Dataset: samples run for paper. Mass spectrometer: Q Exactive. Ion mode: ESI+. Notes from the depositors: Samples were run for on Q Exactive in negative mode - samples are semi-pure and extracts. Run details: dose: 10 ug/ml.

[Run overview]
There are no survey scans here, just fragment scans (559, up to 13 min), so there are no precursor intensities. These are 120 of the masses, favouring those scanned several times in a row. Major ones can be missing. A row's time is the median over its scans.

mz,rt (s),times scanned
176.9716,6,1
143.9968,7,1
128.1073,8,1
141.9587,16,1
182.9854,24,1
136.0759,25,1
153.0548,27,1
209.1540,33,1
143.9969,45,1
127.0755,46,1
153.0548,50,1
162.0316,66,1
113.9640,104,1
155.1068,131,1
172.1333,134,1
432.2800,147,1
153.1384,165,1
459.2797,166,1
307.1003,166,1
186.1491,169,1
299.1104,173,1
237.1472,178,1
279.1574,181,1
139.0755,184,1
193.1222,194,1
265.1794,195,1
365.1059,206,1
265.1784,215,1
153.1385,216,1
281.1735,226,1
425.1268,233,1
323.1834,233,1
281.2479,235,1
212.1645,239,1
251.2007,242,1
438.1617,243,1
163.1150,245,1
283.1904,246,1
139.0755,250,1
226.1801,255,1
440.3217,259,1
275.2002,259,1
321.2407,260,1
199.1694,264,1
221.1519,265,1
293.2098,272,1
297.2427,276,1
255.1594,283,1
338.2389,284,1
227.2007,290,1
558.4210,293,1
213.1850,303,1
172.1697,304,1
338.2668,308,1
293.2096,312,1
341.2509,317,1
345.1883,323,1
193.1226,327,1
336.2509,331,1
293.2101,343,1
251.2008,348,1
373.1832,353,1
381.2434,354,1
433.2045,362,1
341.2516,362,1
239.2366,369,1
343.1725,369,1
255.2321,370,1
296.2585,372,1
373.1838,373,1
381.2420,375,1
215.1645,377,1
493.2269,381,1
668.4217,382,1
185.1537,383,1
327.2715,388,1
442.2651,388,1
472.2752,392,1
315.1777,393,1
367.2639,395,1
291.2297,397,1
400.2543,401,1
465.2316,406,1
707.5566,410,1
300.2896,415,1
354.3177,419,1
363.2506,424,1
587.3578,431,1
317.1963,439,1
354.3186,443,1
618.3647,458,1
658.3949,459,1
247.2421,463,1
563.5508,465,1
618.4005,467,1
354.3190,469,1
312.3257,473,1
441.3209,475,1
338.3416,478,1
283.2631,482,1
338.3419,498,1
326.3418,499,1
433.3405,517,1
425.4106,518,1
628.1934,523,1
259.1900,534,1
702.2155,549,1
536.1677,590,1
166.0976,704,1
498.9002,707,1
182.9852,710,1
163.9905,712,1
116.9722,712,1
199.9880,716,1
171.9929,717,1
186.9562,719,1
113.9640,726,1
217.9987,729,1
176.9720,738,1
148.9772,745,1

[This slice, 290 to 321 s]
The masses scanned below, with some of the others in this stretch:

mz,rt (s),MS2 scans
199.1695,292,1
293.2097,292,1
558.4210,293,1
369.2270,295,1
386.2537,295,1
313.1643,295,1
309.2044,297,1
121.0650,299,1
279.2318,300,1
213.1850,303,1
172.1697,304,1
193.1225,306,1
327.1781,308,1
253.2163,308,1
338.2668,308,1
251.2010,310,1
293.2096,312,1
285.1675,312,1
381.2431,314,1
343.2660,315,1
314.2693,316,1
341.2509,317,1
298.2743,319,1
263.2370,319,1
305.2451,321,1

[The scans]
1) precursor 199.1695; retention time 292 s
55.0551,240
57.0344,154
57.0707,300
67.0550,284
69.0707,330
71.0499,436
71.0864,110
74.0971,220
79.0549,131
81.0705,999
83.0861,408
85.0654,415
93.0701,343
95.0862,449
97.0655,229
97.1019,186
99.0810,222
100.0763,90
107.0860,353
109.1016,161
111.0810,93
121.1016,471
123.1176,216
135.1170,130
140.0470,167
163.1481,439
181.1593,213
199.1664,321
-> Ion formula C12H23O2+; adduct and structure open.
Peaks: 55.0551: C4H7+; 57.0344: C3H5O+; 57.0707: C4H9+; 67.0550: C5H7+; 69.0707: C5H9+; 71.0499: C4H7O+; 71.0864: C5H11+; 79.0549: C6H7+; 81.0705: C6H9+; 83.0861: C6H11+; 85.0654: C5H9O+; 93.0701: C7H9+; 95.0862: C7H11+; 97.0655: C6H9O+; 97.1019: C7H13+; 99.0810: C6H11O+; 107.0860: C8H11+; 109.1016: C8H13+ loss of C4H10O2; 111.0810: C7H11O+ loss of C5H12O; 121.1016: C9H13+; 123.1176: C9H15+ loss of C3H8O2; 135.1170: C10H15+; 163.1481: C12H19+ loss of 2 H2O; 181.1593: C12H21O+ loss of H2O

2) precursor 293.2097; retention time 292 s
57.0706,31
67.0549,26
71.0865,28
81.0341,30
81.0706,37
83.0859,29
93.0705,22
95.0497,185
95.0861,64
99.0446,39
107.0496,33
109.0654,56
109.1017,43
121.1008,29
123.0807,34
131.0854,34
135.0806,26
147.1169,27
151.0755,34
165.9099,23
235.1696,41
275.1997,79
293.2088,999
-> Losses from the precursor: H2O to 275.1997. Fragments with one fitting formula: 147.1169 C11H15+, 135.0806 C9H11O+, 123.0807 C8H11O+, 109.1017 C8H13+, 107.0496 C7H7O+, 99.0446 C5H7O2+, 95.0861 C7H11+, 93.0705 C7H9+, 83.0859 C6H11+, 81.0706 C6H9+, 81.0341 C5H5O+, 67.0549 C5H7+, 57.0706 C4H9+. Formula: undetermined. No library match.

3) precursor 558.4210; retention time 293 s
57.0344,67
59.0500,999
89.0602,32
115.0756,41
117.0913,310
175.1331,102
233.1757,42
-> C27H56O10, seen as [M+NH4]+; assigned to PPG (9), CC(O)COC(C)COC(C)COC(C)COC(C)COC(C)COC(C)COC(C)COC(C)CO. Likely class: Organooxygen compounds.
Candidates for C27H56O10 [M+NH4]+, with the chance of each: PPG (9), CC(O)COC(C)COC(C)COC(C)COC(C)COC(C)COC(C)COC(C)COC(C)CO 97%; not listed 3%
Peaks: 57.0344: C3H5O+; 59.0500: C3H7O+; 115.0756: C6H11O2+; 117.0913: C6H13O2+; 175.1331: C9H19O3+; 233.1757: C12H25O4+

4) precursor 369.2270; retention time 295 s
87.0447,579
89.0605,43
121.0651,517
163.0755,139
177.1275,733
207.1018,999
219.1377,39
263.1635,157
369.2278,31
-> Ion formula C20H33O6+; adduct and structure open. Likely class: Benzene and substituted derivatives.
Peaks: 87.0447: C4H7O2+; 89.0605: C4H9O2+; 121.0651: C8H9O+; 163.0755: C10H11O2+; 177.1275: C12H17O+; 207.1018: C12H15O3+; 369.2278: C20H33O6+ (precursor)

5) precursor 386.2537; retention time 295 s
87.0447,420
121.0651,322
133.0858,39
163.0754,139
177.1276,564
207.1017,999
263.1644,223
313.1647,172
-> [M+NH4]+ of C20H32O6, probably Cc1cc(CCC(=O)OCCOCCOCCO)cc(C(C)(C)C)c1O. Likely class: Benzene and substituted derivatives.
Candidates for C20H32O6 [M+NH4]+, with the chance of each: Cc1cc(CCC(=O)OCCOCCOCCO)cc(C(C)(C)C)c1O 80%; not listed 20%
Peaks: 87.0447: C4H7O2+; 121.0651: C8H9O+; 163.0754: C10H11O2+; 177.1276: C12H17O+ (piece *Cc1cc(C)c(O)c(C(C)(C)C)c1); 207.1017: C12H15O3+; 313.1647: C16H25O6+ (piece *c1cc(CCC(=O)OCCOCCOCCO)cc(C)c1O)

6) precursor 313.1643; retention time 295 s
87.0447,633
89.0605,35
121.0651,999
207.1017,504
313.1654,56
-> C16H25O6+; most likely C16H24O6 as [M+H]+. No structure assigned.
Candidates for C16H24O6 [M+H]+, with the chance of each: COc1ccc(CCC(=O)OCCOCCOCCO)cc1 (in silico) 16%; not listed 84%
Peaks: 87.0447: C4H7O2+; 121.0651: C8H9O+; 207.1017: C12H15O3+; 313.1654: C16H25O6+ (precursor)

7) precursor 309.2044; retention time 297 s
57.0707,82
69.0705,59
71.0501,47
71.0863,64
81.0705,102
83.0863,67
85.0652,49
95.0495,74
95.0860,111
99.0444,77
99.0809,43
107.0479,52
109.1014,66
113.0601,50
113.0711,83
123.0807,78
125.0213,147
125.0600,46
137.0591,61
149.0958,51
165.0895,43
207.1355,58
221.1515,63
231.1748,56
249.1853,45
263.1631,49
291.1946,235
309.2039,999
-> Losses from the precursor: H2O to 291.1946, C2H6O to 263.1631, C2H4O2 to 249.1853. Fragments with one fitting formula: 125.0600 C7H9O2+, 123.0807 C8H11O+, 113.0601 C6H9O2+, 109.1014 C8H13+, 99.0809 C6H11O+, 99.0444 C5H7O2+, 95.0860 C7H11+, 95.0495 C6H7O+, 85.0652 C5H9O+, 83.0863 C6H11+, 81.0705 C6H9+, 71.0863 C5H11+, 69.0705 C5H9+. Formula: undetermined. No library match.

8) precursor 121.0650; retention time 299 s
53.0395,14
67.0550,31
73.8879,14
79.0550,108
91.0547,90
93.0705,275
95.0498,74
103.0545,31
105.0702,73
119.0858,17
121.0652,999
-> Ion formula C8H9O+; adduct and structure open. Likely class: Benzene and substituted derivatives.
Peaks: 53.0395: C4H5+ loss of C4H4O; 67.0550: C5H7+ loss of C3H2O; 79.0550: C6H7+ loss of C2H2O; 91.0547: C7H7+ loss of CH2O; 93.0705: C7H9+ loss of CO; 95.0498: C6H7O+ loss of C2H2; 103.0545: C8H7+ loss of H2O; 121.0652: C8H9O+ (precursor)

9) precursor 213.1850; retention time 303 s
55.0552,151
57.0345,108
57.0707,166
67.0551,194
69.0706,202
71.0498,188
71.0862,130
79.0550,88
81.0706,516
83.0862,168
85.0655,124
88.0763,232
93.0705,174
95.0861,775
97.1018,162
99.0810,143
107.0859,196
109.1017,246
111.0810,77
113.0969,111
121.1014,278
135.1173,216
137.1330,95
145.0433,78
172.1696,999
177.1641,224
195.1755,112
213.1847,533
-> C13H25O2+; most likely C13H24O2 as [M+H]+. No structure assigned.
Peaks: 55.0552: C4H7+; 57.0345: C3H5O+; 57.0707: C4H9+; 67.0551: C5H7+; 69.0706: C5H9+; 71.0498: C4H7O+; 71.0862: C5H11+; 79.0550: C6H7+; 81.0706: C6H9+; 83.0862: C6H11+; 85.0655: C5H9O+; 93.0705: C7H9+; 95.0861: C7H11+; 97.1018: C7H13+; 99.0810: C6H11O+; 107.0859: C8H11+; 109.1017: C8H13+; 111.0810: C7H11O+; 113.0969: C7H13O+; 135.1173: C10H15+; 137.1330: C10H17+ loss of C3H8O2; 177.1641: C13H21+ loss of 2 H2O; 195.1755: C13H23O+ loss of H2O; 213.1847: C13H25O2+ (precursor)

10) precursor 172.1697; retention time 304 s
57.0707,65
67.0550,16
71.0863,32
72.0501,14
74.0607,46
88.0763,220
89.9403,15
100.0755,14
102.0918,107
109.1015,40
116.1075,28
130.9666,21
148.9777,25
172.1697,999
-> [M+H]+ of C10H21NO, probably Decanamide, CCCCCCCCCC(N)=O. Likely class: Fatty Acyls.
Candidates for C10H21NO [M+H]+, with the chance of each: Decanamide, CCCCCCCCCC(N)=O 72%; not listed 28%
Peaks: 57.0707: C4H9+ (piece *CCCC); 67.0550: C5H7+; 71.0863: C5H11+ (piece *CCCCC); 74.0607: C3H8NO+ loss of C7H14; 88.0763: C4H10NO+ (piece *CCCC(N)=O); 100.0755: C5H10NO+ (piece *CCCCC(N)=O); 102.0918: C5H12NO+ (piece *CCCCC(N)=O); 109.1015: C8H13+; 116.1075: C6H14NO+ (piece *CCCCCC(N)=O); 172.1697: C10H22NO+ (precursor)

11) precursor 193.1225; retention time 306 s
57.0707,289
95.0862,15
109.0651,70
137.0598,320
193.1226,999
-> C12H17O2+; most likely C12H16O2 as [M+H]+. No structure assigned. Likely class: Benzene and substituted derivatives.
Candidates for C12H16O2 [M+H]+, with the chance of each: 3-tert-butyl-4-methoxybenzaldehyde, COc1ccc(C=O)cc1C(C)(C)C 10%; 5-tert-butyl-2-methoxybenzaldehyde, COc1ccc(C(C)(C)C)cc1C=O 5%; not listed 85%
Peaks: 57.0707: C4H9+; 95.0862: C7H11+ loss of C5H6O2; 109.0651: C7H9O+ loss of C5H8O; 137.0598: C8H9O2+ loss of C4H8; 193.1226: C12H17O2+ (precursor)

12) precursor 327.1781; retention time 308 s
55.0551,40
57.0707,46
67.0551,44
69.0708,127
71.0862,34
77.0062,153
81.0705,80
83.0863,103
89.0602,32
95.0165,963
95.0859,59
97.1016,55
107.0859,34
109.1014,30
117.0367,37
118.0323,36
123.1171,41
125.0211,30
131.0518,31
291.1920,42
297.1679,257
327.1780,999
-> Losses from the precursor: CH2O to 297.1679. Fragments with one fitting formula: 97.1016 C7H13+, 95.0859 C7H11+, 83.0863 C6H11+, 81.0705 C6H9+. Formula: undetermined. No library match.

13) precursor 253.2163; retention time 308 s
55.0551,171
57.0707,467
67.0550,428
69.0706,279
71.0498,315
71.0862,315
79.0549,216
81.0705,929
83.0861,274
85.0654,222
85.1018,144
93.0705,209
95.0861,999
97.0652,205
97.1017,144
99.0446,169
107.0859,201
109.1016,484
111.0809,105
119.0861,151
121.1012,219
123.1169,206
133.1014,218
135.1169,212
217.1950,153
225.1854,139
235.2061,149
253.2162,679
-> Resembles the [M+H]+ spectrum of FA 18:1 (m/z 283.2632); the precursor differs by -C2H6. 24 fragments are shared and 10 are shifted. Ion C16H29O2+, neutral C16H28O2. The formula is firmer than the structure.
Peaks: 55.0551: C4H7+; 57.0707: C4H9+; 67.0550: C5H7+; 69.0706: C5H9+; 71.0498: C4H7O+; 71.0862: C5H11+; 79.0549: C6H7+; 81.0705: C6H9+; 83.0861: C6H11+; 85.0654: C5H9O+; 85.1018: C6H13+; 93.0705: C7H9+; 95.0861: C7H11+; 97.0652: C6H9O+; 97.1017: C7H13+; 107.0859: C8H11+; 109.1016: C8H13+; 111.0809: C7H11O+; 119.0861: C9H11+; 121.1012: C9H13+; 123.1169: C9H15+; 133.1014: C10H13+; 135.1169: C10H15+; 217.1950: C16H25+ loss of 2 H2O; 235.2061: C16H27O+ loss of H2O; 253.2162: C16H29O2+ (precursor)

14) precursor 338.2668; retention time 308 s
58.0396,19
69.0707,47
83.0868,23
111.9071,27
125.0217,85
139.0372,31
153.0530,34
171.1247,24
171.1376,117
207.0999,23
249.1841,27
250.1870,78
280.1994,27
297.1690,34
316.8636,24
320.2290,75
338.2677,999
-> Fragments with one fitting formula: 171.1247 C7H15N4O+, 69.0707 C5H9+. Formula: undetermined. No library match.

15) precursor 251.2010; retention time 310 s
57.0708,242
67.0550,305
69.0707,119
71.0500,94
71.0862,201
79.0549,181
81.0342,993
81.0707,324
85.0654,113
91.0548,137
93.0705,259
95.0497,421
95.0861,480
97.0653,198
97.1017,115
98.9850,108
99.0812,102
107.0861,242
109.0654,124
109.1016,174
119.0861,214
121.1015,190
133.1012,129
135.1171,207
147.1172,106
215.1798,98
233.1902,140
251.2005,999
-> Ion formula C16H27O2+; adduct and structure open.
Peaks: 57.0708: C4H9+; 67.0550: C5H7+; 69.0707: C5H9+; 71.0500: C4H7O+; 71.0862: C5H11+; 79.0549: C6H7+; 81.0342: C5H5O+; 81.0707: C6H9+; 85.0654: C5H9O+; 91.0548: C7H7+; 93.0705: C7H9+; 95.0497: C6H7O+; 95.0861: C7H11+; 97.0653: C6H9O+; 97.1017: C7H13+; 99.0812: C6H11O+; 107.0861: C8H11+; 109.0654: C7H9O+; 109.1016: C8H13+; 119.0861: C9H11+; 121.1015: C9H13+; 133.1012: C10H13+; 135.1171: C10H15+; 147.1172: C11H15+; 215.1798: C16H23+ loss of 2 H2O; 233.1902: C16H25O+ loss of H2O; 251.2005: C16H27O2+ (precursor)

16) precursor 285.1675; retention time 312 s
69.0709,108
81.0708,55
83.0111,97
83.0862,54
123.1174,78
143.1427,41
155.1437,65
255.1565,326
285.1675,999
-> Best ion formula, uncertain: C13H26NaO5+.
Peaks: 69.0709: C5H9+; 81.0708: C6H9+; 83.0111: C2H4NaO2+; 83.0862: C6H11+; 123.1174: C9H15+; 143.1427: C9H19O+; 155.1437: C10H19O+; 285.1675: C13H26NaO5+ (precursor)

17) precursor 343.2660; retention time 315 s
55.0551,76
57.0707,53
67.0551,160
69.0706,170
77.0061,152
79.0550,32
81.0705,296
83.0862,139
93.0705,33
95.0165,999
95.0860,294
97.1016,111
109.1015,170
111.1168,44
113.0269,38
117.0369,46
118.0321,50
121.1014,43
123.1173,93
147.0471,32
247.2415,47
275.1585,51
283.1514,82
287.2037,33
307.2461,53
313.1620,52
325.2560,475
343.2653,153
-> Best ion formula, uncertain: C20H39O2S+.
Candidates for C20H38O2S [M+H]+, with the chance of each: CCCCCC=CCC=CCCCCCCCCS(=O)CCO (in silico) 16%; not listed 84%
Peaks: 55.0551: C4H7+; 57.0707: C4H9+; 67.0551: C5H7+; 69.0706: C5H9+; 77.0061: C2H5OS+; 81.0705: C6H9+; 83.0862: C6H11+; 95.0165: C2H7O2S+; 95.0860: C7H11+; 97.1016: C7H13+; 109.1015: C8H13+; 111.1168: C8H15+; 117.0369: C5H9OS+; 121.1014: C9H13+; 123.1173: C9H15+; 307.2461: C20H35S+ loss of 2 H2O; 325.2560: C20H37OS+ loss of H2O; 343.2653: C20H39O2S+ (precursor)

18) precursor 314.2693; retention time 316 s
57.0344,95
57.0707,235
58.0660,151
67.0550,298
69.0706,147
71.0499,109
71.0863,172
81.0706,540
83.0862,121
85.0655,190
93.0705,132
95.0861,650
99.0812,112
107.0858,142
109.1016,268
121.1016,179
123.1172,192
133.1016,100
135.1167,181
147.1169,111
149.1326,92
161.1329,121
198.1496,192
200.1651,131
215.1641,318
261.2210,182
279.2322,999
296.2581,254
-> C18H36NO3+; most likely C18H32O3 as [M+NH4]+. No structure assigned.
Peaks: 57.0344: C3H5O+; 57.0707: C4H9+; 67.0550: C5H7+; 69.0706: C5H9+; 71.0499: C4H7O+; 71.0863: C5H11+; 81.0706: C6H9+; 83.0862: C6H11+; 85.0655: C5H9O+; 93.0705: C7H9+; 95.0861: C7H11+; 99.0812: C6H11O+; 107.0858: C8H11+; 109.1016: C8H13+; 121.1016: C9H13+; 123.1172: C9H15+; 133.1016: C10H13+; 135.1167: C10H15+; 147.1169: C11H15+; 149.1326: C11H17+; 161.1329: C12H17+; 198.1496: C11H20NO2+; 200.1651: C11H22NO2+; 215.1641: C12H23O3+ loss of C6H13N; 279.2322: C18H31O2+ loss of H2O + NH3

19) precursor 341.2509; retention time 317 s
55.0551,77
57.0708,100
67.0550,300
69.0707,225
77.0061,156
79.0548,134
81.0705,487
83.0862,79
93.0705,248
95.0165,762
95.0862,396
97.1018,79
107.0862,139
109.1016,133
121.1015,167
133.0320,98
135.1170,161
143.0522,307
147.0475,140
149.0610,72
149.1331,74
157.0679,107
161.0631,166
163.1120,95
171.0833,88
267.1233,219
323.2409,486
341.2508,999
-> Losses from the precursor: H2O to 323.2409. Ranked ion formulas (unconfirmed): C20H37O2S+, score 0.73. Assuming C20H37O2S+: assigned ions: 323.2409 C20H35OS+, 163.1120 C11H15O+, 161.0631 C7H13O2S+, 157.0679 C8H13OS+, 149.1331 C11H17+, 147.0475 C6H11O2S+, 143.0522 C7H11OS+, 135.1170 C10H15+, 133.0320 C5H9O2S+, 121.1015 C9H13+, 109.1016 C8H13+, 107.0862 C8H11+, 97.1018 C7H13+, 95.0862 C7H11+, 95.0165 C2H7O2S+, 93.0705 C7H9+, 83.0862 C6H11+, 81.0705 C6H9+, 79.0548 C6H7+, 77.0061 C2H5OS+, 69.0707 C5H9+, 67.0550 C5H7+, 57.0708 C4H9+, 55.0551 C4H7+. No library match.

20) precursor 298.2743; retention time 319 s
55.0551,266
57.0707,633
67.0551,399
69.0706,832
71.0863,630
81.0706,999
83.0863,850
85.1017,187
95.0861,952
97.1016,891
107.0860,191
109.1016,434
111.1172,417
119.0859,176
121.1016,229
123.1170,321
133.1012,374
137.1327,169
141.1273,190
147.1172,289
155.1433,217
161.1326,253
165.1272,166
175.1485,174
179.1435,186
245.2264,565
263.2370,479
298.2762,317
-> Ion formula C18H36NO2+; adduct and structure open.
Peaks: 55.0551: C4H7+; 57.0707: C4H9+; 67.0551: C5H7+; 69.0706: C5H9+; 71.0863: C5H11+; 81.0706: C6H9+; 83.0863: C6H11+; 85.1017: C6H13+; 95.0861: C7H11+; 97.1016: C7H13+; 107.0860: C8H11+; 109.1016: C8H13+; 111.1172: C8H15+; 119.0859: C9H11+; 121.1016: C9H13+; 123.1170: C9H15+; 133.1012: C10H13+; 137.1327: C10H17+; 141.1273: C9H17O+; 147.1172: C11H15+; 155.1433: C10H19O+; 161.1326: C12H17+; 245.2264: C18H29+ loss of 2 H2O + NH3; 263.2370: C18H31O+ loss of H2O + NH3; 298.2762: C18H36NO2+ (precursor)

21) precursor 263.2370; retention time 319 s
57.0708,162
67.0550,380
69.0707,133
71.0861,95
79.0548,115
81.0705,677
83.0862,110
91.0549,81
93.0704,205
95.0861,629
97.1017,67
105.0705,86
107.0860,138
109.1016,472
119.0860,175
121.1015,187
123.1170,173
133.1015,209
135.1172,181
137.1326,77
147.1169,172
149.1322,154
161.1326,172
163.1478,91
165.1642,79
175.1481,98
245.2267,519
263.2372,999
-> Ion formula C18H31O+; adduct and structure open. Likely class: Fatty Acyls.
Peaks: 57.0708: C4H9+; 67.0550: C5H7+; 69.0707: C5H9+; 71.0861: C5H11+; 79.0548: C6H7+; 81.0705: C6H9+; 83.0862: C6H11+; 91.0549: C7H7+; 93.0704: C7H9+; 95.0861: C7H11+; 97.1017: C7H13+; 105.0705: C8H9+; 107.0860: C8H11+; 109.1016: C8H13+; 119.0860: C9H11+; 121.1015: C9H13+; 123.1170: C9H15+; 133.1015: C10H13+; 135.1172: C10H15+; 137.1326: C10H17+; 147.1169: C11H15+; 149.1322: C11H17+; 161.1326: C12H17+; 163.1478: C12H19+; 165.1642: C12H21+ loss of C6H10O; 175.1481: C13H19+ loss of C5H12O; 245.2267: C18H29+ loss of H2O; 263.2372: C18H31O+ (precursor)

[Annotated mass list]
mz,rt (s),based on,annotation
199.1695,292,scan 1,C12H23O2+
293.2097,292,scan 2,no label
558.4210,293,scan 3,"PPG (9), C27H56O10 [M+NH4]+, usually a lab contaminant"
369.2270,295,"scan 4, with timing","probably [M+H]+ of the molecule that gives 386.2537 (likely Cc1cc(CCC(=O)OCCOCCOCCO)cc(C(C)(C)C)c1O), usually a lab contaminant"
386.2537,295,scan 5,"likely Cc1cc(CCC(=O)OCCOCCOCCO)cc(C(C)(C)C)c1O, C20H32O6 [M+NH4]+, usually a lab contaminant"
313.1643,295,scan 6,probably C16H24O6 [M+H]+
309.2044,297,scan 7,no label
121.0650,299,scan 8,C8H9O+
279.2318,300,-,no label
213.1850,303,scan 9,probably C13H24O2 [M+H]+
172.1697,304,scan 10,"likely Decanamide, C10H21NO [M+H]+"
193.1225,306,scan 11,probably C12H16O2 [M+H]+
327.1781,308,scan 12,no label
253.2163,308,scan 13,probably C16H28O2 [M+H]+
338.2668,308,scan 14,no label
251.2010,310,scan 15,C16H27O2+
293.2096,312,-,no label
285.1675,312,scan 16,tentatively C13H26NaO5+
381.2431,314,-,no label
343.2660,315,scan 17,tentatively C20H39O2S+
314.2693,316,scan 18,probably C18H32O3 [M+NH4]+
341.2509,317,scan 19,no label
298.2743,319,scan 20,C18H36NO2+
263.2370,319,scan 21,C18H31O+
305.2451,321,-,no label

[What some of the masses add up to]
- At 295 s, 2 masses probably come from one molecule, likely Cc1cc(CCC(=O)OCCOCCOCCO)cc(C(C)(C)C)c1O (C20H32O6), usually a lab contaminant: 386.2537 [M+NH4]+ and 369.2270 [M+H]+.